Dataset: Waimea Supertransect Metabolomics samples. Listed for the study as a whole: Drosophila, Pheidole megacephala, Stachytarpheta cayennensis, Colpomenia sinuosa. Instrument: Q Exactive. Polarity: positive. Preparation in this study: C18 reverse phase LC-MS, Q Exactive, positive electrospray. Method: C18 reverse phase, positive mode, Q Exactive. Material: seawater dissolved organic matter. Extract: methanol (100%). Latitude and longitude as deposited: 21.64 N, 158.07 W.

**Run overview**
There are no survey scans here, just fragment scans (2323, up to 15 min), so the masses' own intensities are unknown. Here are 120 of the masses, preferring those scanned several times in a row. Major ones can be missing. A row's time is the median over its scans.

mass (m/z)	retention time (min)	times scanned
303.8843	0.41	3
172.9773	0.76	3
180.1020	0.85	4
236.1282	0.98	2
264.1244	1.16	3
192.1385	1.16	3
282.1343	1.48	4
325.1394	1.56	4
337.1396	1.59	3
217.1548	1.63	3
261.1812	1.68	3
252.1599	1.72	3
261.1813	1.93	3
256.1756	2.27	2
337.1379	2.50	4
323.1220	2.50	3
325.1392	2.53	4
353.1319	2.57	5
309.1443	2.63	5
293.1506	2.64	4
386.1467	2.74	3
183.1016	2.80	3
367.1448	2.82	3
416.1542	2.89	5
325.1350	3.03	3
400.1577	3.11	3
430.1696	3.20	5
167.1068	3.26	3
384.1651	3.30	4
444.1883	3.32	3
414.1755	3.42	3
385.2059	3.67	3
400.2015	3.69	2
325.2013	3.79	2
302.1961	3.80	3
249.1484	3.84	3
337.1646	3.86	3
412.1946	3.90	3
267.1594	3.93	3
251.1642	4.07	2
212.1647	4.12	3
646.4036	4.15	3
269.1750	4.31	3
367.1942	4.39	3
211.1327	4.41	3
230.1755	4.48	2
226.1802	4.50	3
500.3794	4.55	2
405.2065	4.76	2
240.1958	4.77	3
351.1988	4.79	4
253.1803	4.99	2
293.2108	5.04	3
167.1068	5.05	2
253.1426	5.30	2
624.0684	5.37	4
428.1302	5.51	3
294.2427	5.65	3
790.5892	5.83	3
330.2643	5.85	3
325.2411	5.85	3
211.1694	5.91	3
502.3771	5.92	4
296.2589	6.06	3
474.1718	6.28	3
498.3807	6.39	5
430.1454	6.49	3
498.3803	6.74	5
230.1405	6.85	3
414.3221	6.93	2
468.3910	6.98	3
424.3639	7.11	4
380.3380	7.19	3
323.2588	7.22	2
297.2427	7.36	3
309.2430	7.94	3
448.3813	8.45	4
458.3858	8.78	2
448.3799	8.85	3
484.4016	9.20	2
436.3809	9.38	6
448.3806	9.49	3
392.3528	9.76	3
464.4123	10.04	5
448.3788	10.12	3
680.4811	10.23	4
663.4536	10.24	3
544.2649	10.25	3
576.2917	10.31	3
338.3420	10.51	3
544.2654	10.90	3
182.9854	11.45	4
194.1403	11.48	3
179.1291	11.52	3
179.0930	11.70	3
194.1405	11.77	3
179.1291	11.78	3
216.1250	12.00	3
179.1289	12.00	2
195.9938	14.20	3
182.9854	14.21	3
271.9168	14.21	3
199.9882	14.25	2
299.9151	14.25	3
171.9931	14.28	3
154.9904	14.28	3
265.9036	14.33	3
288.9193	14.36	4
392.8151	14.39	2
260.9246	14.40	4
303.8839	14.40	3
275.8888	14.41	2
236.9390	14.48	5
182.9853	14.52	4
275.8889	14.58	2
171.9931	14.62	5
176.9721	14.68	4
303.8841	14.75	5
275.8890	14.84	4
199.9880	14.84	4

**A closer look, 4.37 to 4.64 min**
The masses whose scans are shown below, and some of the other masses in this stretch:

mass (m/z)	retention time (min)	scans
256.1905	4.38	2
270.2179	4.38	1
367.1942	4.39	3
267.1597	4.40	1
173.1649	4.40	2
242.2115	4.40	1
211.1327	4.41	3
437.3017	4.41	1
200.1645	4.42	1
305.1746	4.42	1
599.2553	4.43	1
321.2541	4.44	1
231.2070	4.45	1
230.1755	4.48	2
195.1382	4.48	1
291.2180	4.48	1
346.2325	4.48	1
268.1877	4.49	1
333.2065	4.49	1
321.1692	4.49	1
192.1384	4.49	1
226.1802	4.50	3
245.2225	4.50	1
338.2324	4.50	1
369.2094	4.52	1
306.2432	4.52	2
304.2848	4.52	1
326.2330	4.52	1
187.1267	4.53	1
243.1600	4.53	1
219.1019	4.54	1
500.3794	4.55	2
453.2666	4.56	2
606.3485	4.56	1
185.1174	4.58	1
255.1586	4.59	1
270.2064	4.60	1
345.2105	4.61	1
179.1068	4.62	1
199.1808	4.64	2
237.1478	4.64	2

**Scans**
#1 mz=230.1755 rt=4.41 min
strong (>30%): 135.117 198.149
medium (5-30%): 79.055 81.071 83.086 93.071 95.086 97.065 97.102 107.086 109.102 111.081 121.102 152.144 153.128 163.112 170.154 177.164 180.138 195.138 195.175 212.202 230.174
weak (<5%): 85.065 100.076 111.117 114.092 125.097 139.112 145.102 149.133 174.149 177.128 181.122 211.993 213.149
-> C12H24NO3+; most likely C12H23NO3 as [M+H]+. No structure assigned. (p = 0.97). Likely class: Fatty Acyls.
Peaks: 79.055: C6H7+; 81.071: C6H9+; 83.086: C6H11+; 93.071: C7H9+; 95.086: C7H11+; 97.065: C6H9O+; 97.102: C7H13+; 100.076: C5H10NO+; 107.086: C8H11+; 109.102: C8H13+; 111.081: C7H11O+; 111.117: C8H15+; 121.102: C9H13+; 125.097: C8H13O+; 135.117: C10H15+; 152.144: C10H18N+ loss of C2H6O3; 153.128: C10H17O+ loss of C2H7NO2; 163.112: C11H15O+; 170.154: C10H20NO+ loss of C2H4O2; 180.138: C11H18NO+; 195.138: C12H19O2+ loss of H2O + NH3; 198.149: C11H20NO2+ loss of CH4O; 230.174: C12H24NO3+ (precursor)

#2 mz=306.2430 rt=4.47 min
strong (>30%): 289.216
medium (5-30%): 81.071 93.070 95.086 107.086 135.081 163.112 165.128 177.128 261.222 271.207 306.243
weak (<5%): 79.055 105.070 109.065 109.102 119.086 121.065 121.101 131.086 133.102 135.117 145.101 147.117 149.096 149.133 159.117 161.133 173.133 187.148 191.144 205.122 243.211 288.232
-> Composition C19H32NO2+; not identified further. (p = 0.97).
Peaks: 81.071: C6H9+; 93.070: C7H9+; 95.086: C7H11+; 105.070: C8H9+; 107.086: C8H11+; 119.086: C9H11+; 121.065: C8H9O+; 135.081: C9H11O+; 163.112: C11H15O+; 165.128: C11H17O+; 177.128: C12H17O+; 261.222: C18H29O+ loss of CH3NO; 271.207: C19H27O+ loss of H2O + NH3; 289.216: C19H29O2+ loss of NH3; 306.243: C19H32NO2+ (precursor)

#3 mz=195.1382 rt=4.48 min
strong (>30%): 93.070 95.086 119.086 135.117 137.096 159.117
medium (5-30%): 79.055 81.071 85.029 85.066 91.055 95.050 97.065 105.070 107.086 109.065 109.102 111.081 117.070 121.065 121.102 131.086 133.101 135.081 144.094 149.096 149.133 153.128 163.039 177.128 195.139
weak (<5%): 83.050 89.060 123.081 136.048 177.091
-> Composition C12H19O2+; not identified further. (p = 1.00).
Peaks: 79.055: C6H7+; 81.071: C6H9+; 83.050: C5H7O+; 85.029: C4H5O2+; 85.066: C5H9O+; 91.055: C7H7+; 93.070: C7H9+; 95.050: C6H7O+; 95.086: C7H11+; 97.065: C6H9O+ loss of C6H10O; 105.070: C8H9+ loss of C4H10O2; 107.086: C8H11+ loss of C4H8O2; 109.065: C7H9O+ loss of C5H10O; 109.102: C8H13+ loss of C4H6O2; 111.081: C7H11O+ loss of C5H8O; 117.070: C9H9+; 119.086: C9H11+ loss of C3H8O2; 121.065: C8H9O+ loss of C4H10O; 121.102: C9H13+ loss of C3H6O2; 131.086: C10H11+; 133.101: C10H13+ loss of C2H6O2; 135.081: C9H11O+ loss of C3H8O; 135.117: C10H15+ loss of C2H4O2; 137.096: C9H13O+ loss of C3H6O; 149.096: C10H13O+ loss of C2H6O; 149.133: C11H17+ loss of CH2O2; 153.128: C10H17O+ loss of C2H2O; 159.117: C12H15+ loss of 2 H2O; 177.128: C12H17O+ loss of H2O; 195.139: C12H19O2+ (precursor)

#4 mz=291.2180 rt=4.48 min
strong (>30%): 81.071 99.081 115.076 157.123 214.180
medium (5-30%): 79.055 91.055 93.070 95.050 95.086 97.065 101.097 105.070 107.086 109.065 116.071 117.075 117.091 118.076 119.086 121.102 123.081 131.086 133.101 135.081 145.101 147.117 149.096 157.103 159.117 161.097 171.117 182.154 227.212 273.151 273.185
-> Low-mass fragments fit 117.091 C6H13O2+, 115.076 C6H11O2+, 101.097 C6H13O+, 99.081 C6H11O+, 91.055 C7H7+, 81.071 C6H9+, 79.055 C6H7+. No formula scored well. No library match.

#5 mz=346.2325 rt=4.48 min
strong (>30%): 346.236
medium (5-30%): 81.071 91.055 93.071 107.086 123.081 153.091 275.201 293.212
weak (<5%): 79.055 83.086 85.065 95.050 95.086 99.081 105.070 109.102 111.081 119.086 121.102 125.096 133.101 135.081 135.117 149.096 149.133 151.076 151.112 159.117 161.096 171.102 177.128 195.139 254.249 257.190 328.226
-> Low-mass fragments fit 159.117 C12H15+, 149.133 C11H17+, 135.117 C10H15+, 133.101 C10H13+, 125.096 C8H13O+, 123.081 C8H11O+, 121.102 C9H13+, 119.086 C9H11+, 111.081 C7H11O+, 109.102 C8H13+, 107.086 C8H11+, 105.070 C8H9+, 99.081 C6H11O+, 95.086 C7H11+, 95.050 C6H7O+, 93.071 C7H9+, 91.055 C7H7+, 85.065 C5H9O+, 83.086 C6H11+, 81.071 C6H9+, 79.055 C6H7+. Commonly read as 91.055 (benzyl or tropylium), though other structures fit. No formula scored well. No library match.

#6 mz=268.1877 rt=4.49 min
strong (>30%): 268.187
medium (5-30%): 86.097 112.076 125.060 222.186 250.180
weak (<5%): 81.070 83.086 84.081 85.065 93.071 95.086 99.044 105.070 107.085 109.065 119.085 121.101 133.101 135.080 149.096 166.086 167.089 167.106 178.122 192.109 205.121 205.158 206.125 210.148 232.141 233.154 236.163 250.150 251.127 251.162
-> Neutral losses: CH4O to 236.163. Low-mass fragments fit 86.097 C5H12N+, 85.065 C5H9O+, 84.081 C5H10N+, 83.086 C6H11+. Commonly read as 86.097 (leucine or isoleucine immonium), though other structures fit. No formula scored well. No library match.

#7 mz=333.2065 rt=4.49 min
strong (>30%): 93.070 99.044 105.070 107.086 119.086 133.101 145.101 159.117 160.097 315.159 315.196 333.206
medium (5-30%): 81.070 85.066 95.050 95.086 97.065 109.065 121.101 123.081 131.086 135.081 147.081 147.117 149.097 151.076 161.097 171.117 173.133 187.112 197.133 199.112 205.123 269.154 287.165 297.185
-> Composition C20H29O4+; not identified further. (p = 1.00).
Peaks: 81.070: C6H9+; 85.066: C5H9O+; 93.070: C7H9+; 95.050: C6H7O+; 95.086: C7H11+; 97.065: C6H9O+; 99.044: C5H7O2+; 105.070: C8H9+; 107.086: C8H11+; 109.065: C7H9O+; 119.086: C9H11+; 121.101: C9H13+; 123.081: C8H11O+; 131.086: C10H11+; 133.101: C10H13+; 135.081: C9H11O+; 145.101: C11H13+; 147.081: C10H11O+; 147.117: C11H15+; 149.097: C10H13O+; 151.076: C9H11O2+; 159.117: C12H15+; 161.097: C11H13O+; 171.117: C13H15+; 173.133: C13H17+; 187.112: C13H15O+; 197.133: C15H17+; 199.112: C14H15O+; 205.123: C13H17O2+; 269.154: C18H21O2+; 287.165: C18H23O3+ loss of C2H6O; 297.185: C20H25O2+ loss of 2 H2O; 315.196: C20H27O3+ loss of H2O; 333.206: C20H29O4+ (precursor)

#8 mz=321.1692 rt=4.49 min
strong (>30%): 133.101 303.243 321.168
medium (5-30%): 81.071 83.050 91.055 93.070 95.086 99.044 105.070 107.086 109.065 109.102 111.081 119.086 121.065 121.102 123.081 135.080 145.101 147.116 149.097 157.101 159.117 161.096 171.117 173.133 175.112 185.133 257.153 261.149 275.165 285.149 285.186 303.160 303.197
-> Neutral losses: H2O to 303.160, CH2O2 to 275.165, CH2O2 + H2O to 257.153, C6H10O4 to 175.112. Low-mass fragments fit 173.133 C13H17+, 171.117 C13H15+, 159.117 C12H15+, 149.097 C10H13O+, 145.101 C11H13+, 133.101 C10H13+, 123.081 C8H11O+, 121.102 C9H13+, 121.065 C8H9O+, 119.086 C9H11+, 111.081 C7H11O+, 109.102 C8H13+, 109.065 C7H9O+, 107.086 C8H11+, 105.070 C8H9+, 99.044 C5H7O2+, 95.086 C7H11+, 93.070 C7H9+, 91.055 C7H7+, 83.050 C5H7O+, 81.071 C6H9+. Commonly read as 91.055 (benzyl or tropylium), though other structures fit. No formula scored well. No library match.

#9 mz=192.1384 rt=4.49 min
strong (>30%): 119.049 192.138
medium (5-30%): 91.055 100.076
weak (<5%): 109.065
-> DEET, CCN(CC)C(=O)c1cccc(C)c1; C12H17NO, [M+H]+. No standard was run. (p = 0.94). Likely class: Benzene and substituted derivatives.
Possible structures for C12H17NO [M+H]+ (probability): DEET, CCN(CC)C(=O)c1cccc(C)c1 (94%); none of these (6%)
Peaks: 91.055: C7H7+; 100.076: C5H10NO+ loss of C7H8; 119.049: C8H7O+ loss of C4H11N; 192.138: C12H18NO+ (precursor)

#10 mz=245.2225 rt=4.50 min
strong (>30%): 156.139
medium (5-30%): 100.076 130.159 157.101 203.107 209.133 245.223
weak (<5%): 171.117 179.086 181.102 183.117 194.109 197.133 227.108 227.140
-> Ion formula probably C13H29N2O2+. (p = 0.78).
Peaks: 100.076: C5H10NO+; 130.159: C8H20N+; 156.139: C9H18NO+ loss of C4H11NO; 245.223: C13H29N2O2+ (precursor)

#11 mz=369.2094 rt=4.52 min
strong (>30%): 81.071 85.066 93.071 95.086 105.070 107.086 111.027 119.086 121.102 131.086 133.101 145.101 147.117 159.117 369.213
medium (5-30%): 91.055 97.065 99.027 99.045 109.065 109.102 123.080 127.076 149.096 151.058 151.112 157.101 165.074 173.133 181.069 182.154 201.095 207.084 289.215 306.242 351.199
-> Ion formula probably C20H33O4S+. (p = 0.81).
Peaks: 81.071: C6H9+; 85.066: C5H9O+; 91.055: C7H7+; 93.071: C7H9+; 95.086: C7H11+; 97.065: C6H9O+; 99.027: C5H7S+; 99.045: C5H7O2+; 105.070: C8H9+; 107.086: C8H11+; 109.065: C7H9O+; 109.102: C8H13+; 111.027: C6H7S+; 119.086: C9H11+; 121.102: C9H13+; 123.080: C8H11O+; 127.076: C7H11O2+; 131.086: C10H11+; 133.101: C10H13+; 145.101: C11H13+; 147.117: C11H15+; 149.096: C10H13O+; 151.058: C9H11S+; 151.112: C10H15O+; 157.101: C12H13+; 159.117: C12H15+; 165.074: C10H13S+; 173.133: C13H17+; 181.069: C10H13OS+; 201.095: C10H17O2S+; 207.084: C12H15OS+; 351.199: C20H31O3S+ loss of H2O; 369.213: C20H33O4S+ (precursor)

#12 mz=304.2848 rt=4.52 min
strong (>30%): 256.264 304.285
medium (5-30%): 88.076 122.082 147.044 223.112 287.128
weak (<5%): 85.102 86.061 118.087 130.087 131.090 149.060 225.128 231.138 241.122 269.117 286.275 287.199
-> Tentatively N,N-bis(2-hydroxyethyl)tridecan-1-amine oxide, CCCCCCCCCCCCC[N+]([O-])(CCO)CCO or a related isomer (C17H37NO3, [M+H]+). (p = 0.62).
Peaks: 86.061: C4H8NO+; 88.076: C4H10NO+; 118.087: C5H12NO2+; 122.082: C4H12NO3+; 130.087: C6H12NO2+; 256.264: C16H34NO+ loss of CH4O2; 286.275: C17H36NO2+ loss of H2O; 304.285: C17H38NO3+ (precursor)

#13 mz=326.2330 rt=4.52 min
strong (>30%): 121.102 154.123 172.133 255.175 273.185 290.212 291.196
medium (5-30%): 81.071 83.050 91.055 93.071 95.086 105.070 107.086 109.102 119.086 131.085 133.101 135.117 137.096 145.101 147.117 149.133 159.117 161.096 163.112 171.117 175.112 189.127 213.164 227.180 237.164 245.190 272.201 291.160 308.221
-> Composition C18H32NO4+; not identified further. (p = 1.00).
Peaks: 81.071: C6H9+; 83.050: C5H7O+; 91.055: C7H7+; 93.071: C7H9+; 95.086: C7H11+; 105.070: C8H9+; 107.086: C8H11+; 109.102: C8H13+; 119.086: C9H11+; 121.102: C9H13+; 131.085: C10H11+; 133.101: C10H13+; 135.117: C10H15+; 137.096: C9H13O+; 145.101: C11H13+; 147.117: C11H15+; 149.133: C11H17+; 154.123: C9H16NO+; 159.117: C12H15+; 161.096: C11H13O+; 163.112: C11H15O+; 171.117: C13H15+; 172.133: C9H18NO2+; 175.112: C12H15O+; 227.180: C17H23+; 237.164: C18H21+; 245.190: C17H25O+; 255.175: C18H23O+; 272.201: C18H26NO+ loss of 3 H2O; 273.185: C18H25O2+ loss of 2 H2O + NH3; 290.212: C18H28NO2+ loss of 2 H2O; 291.196: C18H27O3+ loss of H2O + NH3

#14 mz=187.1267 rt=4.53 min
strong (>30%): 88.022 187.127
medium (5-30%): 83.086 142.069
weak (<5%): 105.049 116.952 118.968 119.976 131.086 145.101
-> Likely 3-cyclohexyl-1,1-dimethylthiourea, CN(C)C(=S)NC1CCCCC1 (C9H18N2S, [M+H]+). (p = 0.74).
Possible structures for C9H18N2S [M+H]+ (probability): 3-cyclohexyl-1,1-dimethylthiourea, CN(C)C(=S)NC1CCCCC1 (74%); none of these (26%)
Peaks: 83.086: C6H11+; 88.022: C3H6NS+ loss of C6H13N; 142.069: C7H12NS+ loss of C2H7N; 187.127: C9H19N2S+ (precursor)

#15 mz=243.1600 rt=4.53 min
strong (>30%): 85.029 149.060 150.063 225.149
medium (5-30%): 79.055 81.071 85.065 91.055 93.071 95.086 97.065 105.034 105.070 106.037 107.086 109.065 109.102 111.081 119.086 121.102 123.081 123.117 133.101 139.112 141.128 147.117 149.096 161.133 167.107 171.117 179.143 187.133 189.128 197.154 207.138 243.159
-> Ion formula probably C13H23O4+. (p = 0.59).
Peaks: 79.055: C6H7+; 81.071: C6H9+; 85.029: C4H5O2+; 85.065: C5H9O+; 91.055: C7H7+; 93.071: C7H9+; 95.086: C7H11+; 97.065: C6H9O+; 105.034: C7H5O+; 105.070: C8H9+; 107.086: C8H11+; 109.065: C7H9O+; 109.102: C8H13+; 111.081: C7H11O+; 119.086: C9H11+; 121.102: C9H13+; 123.081: C8H11O+; 123.117: C9H15+; 133.101: C10H13+; 139.112: C9H15O+; 141.128: C9H17O+; 147.117: C11H15+; 149.096: C10H13O+; 161.133: C12H17+; 167.107: C10H15O2+ loss of C3H8O2; 171.117: C13H15+; 179.143: C12H19O+ loss of CH2O2 + H2O; 187.133: C10H19O3+ loss of C3H4O; 189.128: C13H17O+ loss of 3 H2O; 197.154: C12H21O2+ loss of CH2O2; 207.138: C13H19O2+ loss of 2 H2O; 225.149: C13H21O3+ loss of H2O; 243.159: C13H23O4+ (precursor)

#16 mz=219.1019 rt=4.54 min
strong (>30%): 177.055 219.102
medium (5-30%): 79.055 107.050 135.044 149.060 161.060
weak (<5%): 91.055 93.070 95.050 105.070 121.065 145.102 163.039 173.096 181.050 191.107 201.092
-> Composition C13H15O3+; not identified further. (p = 1.00).
Peaks: 79.055: C6H7+; 93.070: C7H9+; 107.050: C7H7O+; 121.065: C8H9O+ loss of C5H6O2; 135.044: C8H7O2+ loss of C5H8O; 149.060: C9H9O2+ loss of C4H6O; 161.060: C10H9O2+ loss of C3H6O; 177.055: C10H9O3+ loss of C3H6; 219.102: C13H15O3+ (precursor)

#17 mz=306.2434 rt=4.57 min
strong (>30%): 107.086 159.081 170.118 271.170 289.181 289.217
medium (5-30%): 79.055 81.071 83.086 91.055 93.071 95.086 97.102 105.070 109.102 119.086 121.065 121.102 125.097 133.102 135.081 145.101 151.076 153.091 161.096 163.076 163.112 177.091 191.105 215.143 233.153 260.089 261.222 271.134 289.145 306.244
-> Ion formula probably C19H32NO2+. (p = 0.86).
Peaks: 79.055: C6H7+; 81.071: C6H9+; 83.086: C6H11+; 91.055: C7H7+; 93.071: C7H9+; 95.086: C7H11+; 97.102: C7H13+; 105.070: C8H9+; 107.086: C8H11+; 109.102: C8H13+; 119.086: C9H11+; 121.065: C8H9O+; 121.102: C9H13+; 125.097: C8H13O+; 133.102: C10H13+; 135.081: C9H11O+; 145.101: C11H13+; 151.076: C9H11O2+; 153.091: C9H13O2+; 159.081: C11H11O+; 161.096: C11H13O+; 163.076: C10H11O2+; 163.112: C11H15O+; 170.118: C9H16NO2+; 177.091: C11H13O2+; 261.222: C18H29O+ loss of CH3NO; 289.217: C19H29O2+ loss of NH3; 306.244: C19H32NO2+ (precursor)

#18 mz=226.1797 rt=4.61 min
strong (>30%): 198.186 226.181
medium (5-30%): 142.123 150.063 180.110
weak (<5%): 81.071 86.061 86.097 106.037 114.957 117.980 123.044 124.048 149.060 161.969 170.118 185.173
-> Tentatively 5-(dibutylamino)-5-oxopentanoic acid, CCCCN(CCCC)C(=O)CCCC(=O)O (C13H25NO3, [M+H-H2O]+). (p = 0.51). Likely class: Fatty Acyls.
Possible structures for C13H25NO3 [M+H-H2O]+ (probability): 5-(dibutylamino)-5-oxopentanoic acid, CCCCN(CCCC)C(=O)CCCC(=O)O (51%); 5-[bis(2-methylpropyl)amino]-5-oxopentanoic acid, CC(C)CN(CC(C)C)C(=O)CCCC(=O)O (6%); none of these (43%)
Peaks: 142.123: C8H16NO+ loss of C5H8O; 170.118: C9H16NO2+ loss of C4H8; 198.186: C12H24NO+ loss of CO; 226.181: C13H24NO2+ (precursor)

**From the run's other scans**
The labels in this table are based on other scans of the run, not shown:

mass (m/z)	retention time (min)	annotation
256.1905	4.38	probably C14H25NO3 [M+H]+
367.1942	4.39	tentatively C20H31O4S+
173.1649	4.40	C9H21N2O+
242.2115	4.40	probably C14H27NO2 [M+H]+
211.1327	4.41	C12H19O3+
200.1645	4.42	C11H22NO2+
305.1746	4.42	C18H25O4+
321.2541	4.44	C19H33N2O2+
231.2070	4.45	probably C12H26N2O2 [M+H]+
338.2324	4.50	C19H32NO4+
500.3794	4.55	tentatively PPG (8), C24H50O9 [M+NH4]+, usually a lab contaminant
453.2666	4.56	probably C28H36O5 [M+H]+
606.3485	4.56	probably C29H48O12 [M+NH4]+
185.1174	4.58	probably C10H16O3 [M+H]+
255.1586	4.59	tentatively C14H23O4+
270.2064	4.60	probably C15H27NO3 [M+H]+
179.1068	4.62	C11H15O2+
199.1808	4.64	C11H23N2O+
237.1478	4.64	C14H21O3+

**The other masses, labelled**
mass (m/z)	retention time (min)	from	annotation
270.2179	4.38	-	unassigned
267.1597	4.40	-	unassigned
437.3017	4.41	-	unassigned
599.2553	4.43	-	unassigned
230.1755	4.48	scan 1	probably C12H23NO3 [M+H]+
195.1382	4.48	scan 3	C12H19O2+
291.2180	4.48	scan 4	unassigned
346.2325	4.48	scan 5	unassigned
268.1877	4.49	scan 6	unassigned
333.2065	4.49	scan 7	C20H29O4+
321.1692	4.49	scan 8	unassigned
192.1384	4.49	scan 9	DEET, C12H17NO [M+H]+
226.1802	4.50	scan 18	tentatively 5-(dibutylamino)-5-oxopentanoic acid, C13H25NO3 [M+H-H2O]+
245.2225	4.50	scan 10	tentatively C13H29N2O2+
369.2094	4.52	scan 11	tentatively C20H33O4S+
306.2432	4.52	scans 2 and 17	C19H32NO2+
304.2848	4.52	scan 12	tentatively N,N-bis(2-hydroxyethyl)tridecan-1-amine oxide or an isomer, C17H37NO3 [M+H]+, usually a lab contaminant
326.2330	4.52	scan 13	C18H32NO4+
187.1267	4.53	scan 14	likely 3-cyclohexyl-1,1-dimethylthiourea, C9H18N2S [M+H]+
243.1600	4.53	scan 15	tentatively C13H23O4+
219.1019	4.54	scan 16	C13H15O3+
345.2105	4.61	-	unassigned